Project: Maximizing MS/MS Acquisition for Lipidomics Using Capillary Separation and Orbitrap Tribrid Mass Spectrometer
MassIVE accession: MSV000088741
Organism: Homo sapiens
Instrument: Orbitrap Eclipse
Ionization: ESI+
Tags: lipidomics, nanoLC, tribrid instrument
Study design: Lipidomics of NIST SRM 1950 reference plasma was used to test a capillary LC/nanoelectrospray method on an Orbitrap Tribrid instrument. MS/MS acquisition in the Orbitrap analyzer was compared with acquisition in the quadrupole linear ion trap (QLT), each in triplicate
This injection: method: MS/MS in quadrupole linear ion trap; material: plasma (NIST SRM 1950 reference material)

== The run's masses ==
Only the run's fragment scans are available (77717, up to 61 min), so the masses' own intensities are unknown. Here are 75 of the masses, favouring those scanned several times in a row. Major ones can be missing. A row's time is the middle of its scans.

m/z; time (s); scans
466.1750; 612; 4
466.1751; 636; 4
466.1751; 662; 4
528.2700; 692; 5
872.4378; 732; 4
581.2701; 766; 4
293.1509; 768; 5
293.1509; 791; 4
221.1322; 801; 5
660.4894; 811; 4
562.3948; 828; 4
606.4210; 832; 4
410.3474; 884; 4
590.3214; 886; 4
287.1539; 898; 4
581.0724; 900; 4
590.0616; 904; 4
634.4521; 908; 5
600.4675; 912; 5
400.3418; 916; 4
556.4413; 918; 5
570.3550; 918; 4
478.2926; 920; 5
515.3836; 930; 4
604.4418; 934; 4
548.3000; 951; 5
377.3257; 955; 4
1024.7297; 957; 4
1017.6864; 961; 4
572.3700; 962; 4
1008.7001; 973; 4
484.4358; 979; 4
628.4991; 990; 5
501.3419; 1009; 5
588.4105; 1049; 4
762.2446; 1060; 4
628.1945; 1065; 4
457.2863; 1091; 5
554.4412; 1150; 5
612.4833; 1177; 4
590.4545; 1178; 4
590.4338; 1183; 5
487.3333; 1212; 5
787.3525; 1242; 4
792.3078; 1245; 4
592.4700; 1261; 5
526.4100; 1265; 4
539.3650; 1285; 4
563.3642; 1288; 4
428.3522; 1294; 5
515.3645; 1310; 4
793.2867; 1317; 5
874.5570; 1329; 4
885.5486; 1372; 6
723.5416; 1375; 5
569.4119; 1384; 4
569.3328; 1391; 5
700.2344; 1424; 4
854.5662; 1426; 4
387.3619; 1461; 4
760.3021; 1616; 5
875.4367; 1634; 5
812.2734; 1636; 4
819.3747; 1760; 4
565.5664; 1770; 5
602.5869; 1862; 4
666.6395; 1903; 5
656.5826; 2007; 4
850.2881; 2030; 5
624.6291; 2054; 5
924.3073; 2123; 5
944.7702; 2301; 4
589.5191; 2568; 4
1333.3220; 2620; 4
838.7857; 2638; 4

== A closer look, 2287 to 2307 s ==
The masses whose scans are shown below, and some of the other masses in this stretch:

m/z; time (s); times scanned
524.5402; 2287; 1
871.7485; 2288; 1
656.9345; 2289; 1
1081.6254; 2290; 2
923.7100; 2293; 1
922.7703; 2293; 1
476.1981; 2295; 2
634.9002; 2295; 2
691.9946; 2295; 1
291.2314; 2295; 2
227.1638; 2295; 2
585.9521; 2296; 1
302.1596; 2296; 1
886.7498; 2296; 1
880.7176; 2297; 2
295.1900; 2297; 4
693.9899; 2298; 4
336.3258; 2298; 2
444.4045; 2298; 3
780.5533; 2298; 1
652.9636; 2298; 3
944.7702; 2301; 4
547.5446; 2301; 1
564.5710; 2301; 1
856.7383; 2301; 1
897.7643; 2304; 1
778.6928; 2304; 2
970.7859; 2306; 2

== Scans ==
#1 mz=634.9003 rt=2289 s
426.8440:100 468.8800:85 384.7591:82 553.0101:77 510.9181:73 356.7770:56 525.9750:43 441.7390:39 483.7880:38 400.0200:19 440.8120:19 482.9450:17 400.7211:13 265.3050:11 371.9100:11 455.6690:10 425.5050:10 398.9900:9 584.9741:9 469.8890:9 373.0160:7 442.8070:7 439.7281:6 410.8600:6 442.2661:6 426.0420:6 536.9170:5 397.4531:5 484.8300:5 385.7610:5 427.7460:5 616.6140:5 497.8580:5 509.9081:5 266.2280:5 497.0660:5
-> Likely inorganic or metal-containing ion.

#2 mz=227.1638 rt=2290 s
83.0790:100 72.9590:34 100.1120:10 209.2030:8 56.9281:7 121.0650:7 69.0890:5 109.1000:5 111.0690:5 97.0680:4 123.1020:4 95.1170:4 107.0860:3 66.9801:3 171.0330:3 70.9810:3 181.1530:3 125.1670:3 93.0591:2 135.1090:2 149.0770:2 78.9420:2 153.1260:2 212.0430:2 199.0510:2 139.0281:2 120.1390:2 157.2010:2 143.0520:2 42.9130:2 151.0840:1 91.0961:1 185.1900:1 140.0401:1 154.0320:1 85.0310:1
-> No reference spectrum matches. Formula: undetermined.

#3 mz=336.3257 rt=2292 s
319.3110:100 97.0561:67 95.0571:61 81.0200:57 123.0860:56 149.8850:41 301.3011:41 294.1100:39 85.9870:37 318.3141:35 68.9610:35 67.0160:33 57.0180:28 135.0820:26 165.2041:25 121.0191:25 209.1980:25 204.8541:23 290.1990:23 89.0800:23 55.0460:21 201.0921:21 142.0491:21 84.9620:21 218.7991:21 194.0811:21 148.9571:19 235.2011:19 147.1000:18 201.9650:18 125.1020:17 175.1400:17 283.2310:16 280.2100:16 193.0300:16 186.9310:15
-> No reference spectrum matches. Formula: undetermined. Precursor loses H2O to 318.3141.

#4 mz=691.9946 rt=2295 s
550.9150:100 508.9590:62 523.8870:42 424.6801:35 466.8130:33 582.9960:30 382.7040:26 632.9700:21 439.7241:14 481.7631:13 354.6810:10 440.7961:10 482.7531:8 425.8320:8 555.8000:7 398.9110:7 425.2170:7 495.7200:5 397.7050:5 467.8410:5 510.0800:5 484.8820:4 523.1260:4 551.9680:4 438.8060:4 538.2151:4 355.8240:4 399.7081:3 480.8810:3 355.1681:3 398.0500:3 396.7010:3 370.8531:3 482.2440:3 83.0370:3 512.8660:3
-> Likely inorganic or metal-containing ion.

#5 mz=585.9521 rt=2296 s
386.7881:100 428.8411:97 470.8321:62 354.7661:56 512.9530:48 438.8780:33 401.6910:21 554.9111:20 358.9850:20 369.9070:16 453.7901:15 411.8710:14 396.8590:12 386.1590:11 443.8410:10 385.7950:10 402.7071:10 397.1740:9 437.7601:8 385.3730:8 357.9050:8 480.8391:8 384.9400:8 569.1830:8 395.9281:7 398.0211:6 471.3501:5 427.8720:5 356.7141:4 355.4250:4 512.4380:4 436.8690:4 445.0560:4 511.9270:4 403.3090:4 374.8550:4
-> Likely inorganic or metal-containing ion.

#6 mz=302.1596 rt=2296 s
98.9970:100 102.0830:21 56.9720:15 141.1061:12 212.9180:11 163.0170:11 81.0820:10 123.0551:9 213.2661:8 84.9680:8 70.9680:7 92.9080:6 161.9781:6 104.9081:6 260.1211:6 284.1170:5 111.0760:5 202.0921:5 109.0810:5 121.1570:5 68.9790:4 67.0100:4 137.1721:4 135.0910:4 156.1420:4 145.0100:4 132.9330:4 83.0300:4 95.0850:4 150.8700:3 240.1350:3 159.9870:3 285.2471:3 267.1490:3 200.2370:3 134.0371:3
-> Ion formula probably C14H24NO6+. This scan alone may not settle the call. Some main peaks are unassigned, so the spectrum may be mixed.

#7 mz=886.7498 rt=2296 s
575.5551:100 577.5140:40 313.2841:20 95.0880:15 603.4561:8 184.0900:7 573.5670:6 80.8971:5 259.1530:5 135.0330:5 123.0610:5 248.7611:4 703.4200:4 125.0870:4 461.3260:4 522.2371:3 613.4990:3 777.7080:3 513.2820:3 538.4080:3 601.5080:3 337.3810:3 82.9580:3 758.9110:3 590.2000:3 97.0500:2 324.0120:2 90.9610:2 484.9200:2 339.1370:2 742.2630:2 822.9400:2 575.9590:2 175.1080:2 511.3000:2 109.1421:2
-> Ion formula probably C55H100NO7+. Another ion of the same compound would help confirm this.
Annotated peaks:
- 575.5551 C42H71+
- 259.1530 C13H23O5+

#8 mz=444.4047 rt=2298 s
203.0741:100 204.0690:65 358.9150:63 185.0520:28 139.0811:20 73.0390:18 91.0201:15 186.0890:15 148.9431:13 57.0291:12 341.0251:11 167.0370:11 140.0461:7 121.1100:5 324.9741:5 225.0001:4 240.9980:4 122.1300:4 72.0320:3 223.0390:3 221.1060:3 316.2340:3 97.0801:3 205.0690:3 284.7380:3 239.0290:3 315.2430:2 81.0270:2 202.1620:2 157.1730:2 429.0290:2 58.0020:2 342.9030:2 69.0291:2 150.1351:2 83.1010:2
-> The ion is C26H54NO4+. This scan alone may not settle the call. Some main peaks are unassigned, so the spectrum may be mixed.

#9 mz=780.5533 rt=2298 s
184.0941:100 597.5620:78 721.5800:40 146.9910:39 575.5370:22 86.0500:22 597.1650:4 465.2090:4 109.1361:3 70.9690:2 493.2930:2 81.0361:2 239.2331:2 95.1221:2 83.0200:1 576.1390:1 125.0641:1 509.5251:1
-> The ion is C42H80NNaO8P+. Another ion of the same compound would help confirm this.

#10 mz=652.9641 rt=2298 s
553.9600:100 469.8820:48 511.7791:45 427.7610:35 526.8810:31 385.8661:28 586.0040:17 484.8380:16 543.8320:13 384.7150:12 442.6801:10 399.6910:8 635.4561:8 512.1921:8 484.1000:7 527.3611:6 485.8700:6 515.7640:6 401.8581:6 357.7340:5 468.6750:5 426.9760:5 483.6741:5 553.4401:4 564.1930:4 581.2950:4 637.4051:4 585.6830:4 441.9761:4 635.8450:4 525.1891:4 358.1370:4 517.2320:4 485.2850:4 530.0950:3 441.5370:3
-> Likely inorganic or metal-containing ion.

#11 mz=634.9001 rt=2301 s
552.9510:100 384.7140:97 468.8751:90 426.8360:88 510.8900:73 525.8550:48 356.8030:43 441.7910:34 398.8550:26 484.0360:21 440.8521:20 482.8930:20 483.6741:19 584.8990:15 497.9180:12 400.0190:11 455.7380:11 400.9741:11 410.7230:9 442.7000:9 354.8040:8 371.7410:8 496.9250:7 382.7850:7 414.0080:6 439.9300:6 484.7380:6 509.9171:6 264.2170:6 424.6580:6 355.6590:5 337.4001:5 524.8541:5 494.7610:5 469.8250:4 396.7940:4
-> Likely inorganic or metal-containing ion.

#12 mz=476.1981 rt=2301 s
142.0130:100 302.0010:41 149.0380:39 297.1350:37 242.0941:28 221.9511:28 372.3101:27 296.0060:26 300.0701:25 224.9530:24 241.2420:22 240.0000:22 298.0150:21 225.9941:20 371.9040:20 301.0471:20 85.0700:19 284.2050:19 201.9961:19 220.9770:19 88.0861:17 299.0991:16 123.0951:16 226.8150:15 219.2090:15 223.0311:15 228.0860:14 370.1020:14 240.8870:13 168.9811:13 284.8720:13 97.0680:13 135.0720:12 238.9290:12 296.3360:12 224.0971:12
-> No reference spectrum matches. Formula: undetermined.

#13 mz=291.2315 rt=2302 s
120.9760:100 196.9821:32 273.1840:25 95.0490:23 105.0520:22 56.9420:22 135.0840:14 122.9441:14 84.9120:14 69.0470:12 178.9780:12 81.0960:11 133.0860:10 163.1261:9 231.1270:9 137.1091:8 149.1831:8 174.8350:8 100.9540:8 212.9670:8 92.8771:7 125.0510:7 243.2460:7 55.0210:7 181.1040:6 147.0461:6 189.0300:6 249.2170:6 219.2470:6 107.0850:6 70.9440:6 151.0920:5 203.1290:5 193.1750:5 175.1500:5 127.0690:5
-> Ion formula probably C19H31O2+. This scan alone may not settle the call. Some main peaks are unassigned, so the spectrum may be mixed.

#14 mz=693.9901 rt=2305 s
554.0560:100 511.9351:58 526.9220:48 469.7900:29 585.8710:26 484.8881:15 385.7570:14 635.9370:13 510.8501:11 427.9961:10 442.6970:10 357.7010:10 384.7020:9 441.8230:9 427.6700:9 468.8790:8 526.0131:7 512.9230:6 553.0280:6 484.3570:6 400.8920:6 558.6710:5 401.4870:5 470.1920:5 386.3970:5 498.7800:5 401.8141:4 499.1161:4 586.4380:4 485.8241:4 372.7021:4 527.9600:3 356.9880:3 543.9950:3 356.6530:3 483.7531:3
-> Likely inorganic or metal-containing ion.

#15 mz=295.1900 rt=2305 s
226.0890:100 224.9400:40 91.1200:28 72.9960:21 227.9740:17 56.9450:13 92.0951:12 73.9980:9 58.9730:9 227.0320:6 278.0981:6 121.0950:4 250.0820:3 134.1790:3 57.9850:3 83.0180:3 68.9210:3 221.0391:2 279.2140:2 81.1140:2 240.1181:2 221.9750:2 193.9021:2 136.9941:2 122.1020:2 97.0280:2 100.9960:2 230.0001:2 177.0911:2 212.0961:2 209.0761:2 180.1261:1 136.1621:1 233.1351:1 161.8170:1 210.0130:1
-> Likely siloxane background ion. This scan alone may not settle the call.

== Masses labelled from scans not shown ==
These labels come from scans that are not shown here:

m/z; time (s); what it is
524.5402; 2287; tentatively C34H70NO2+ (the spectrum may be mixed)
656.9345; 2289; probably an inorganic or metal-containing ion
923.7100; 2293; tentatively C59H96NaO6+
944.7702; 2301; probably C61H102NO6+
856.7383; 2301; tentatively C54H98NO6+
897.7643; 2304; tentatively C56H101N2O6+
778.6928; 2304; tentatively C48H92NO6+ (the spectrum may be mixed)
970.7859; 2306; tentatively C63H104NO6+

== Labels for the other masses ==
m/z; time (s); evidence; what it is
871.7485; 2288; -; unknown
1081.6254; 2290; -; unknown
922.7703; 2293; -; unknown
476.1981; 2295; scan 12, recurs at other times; unknown (perhaps background, or a peak's tail)
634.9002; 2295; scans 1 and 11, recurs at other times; probably an inorganic or metal-containing ion (perhaps background, or a peak's tail)
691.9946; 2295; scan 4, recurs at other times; probably an inorganic or metal-containing ion (perhaps background, or a peak's tail)
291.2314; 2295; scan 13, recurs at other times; tentatively C19H31O2+ (the spectrum may be mixed) (perhaps background, or a peak's tail)
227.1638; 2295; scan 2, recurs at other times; unknown (perhaps background, or a peak's tail)
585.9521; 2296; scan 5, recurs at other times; probably an inorganic or metal-containing ion (perhaps background, or a peak's tail)
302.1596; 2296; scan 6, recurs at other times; tentatively C14H24NO6+ (the spectrum may be mixed) (perhaps background, or a peak's tail)
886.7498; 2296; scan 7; tentatively C55H100NO7+
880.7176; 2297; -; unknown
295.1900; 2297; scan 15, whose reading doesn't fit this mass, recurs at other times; unknown (perhaps background, or a peak's tail)
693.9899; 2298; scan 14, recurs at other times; probably an inorganic or metal-containing ion (perhaps background, or a peak's tail)
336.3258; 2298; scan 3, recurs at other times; unknown (perhaps background, or a peak's tail)
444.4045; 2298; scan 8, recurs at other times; probably C26H54NO4+ (the spectrum may be mixed) (perhaps background, or a peak's tail)
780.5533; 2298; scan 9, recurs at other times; probably C42H80NNaO8P+ (perhaps background, or a peak's tail)
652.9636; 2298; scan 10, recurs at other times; probably an inorganic or metal-containing ion (perhaps background, or a peak's tail)
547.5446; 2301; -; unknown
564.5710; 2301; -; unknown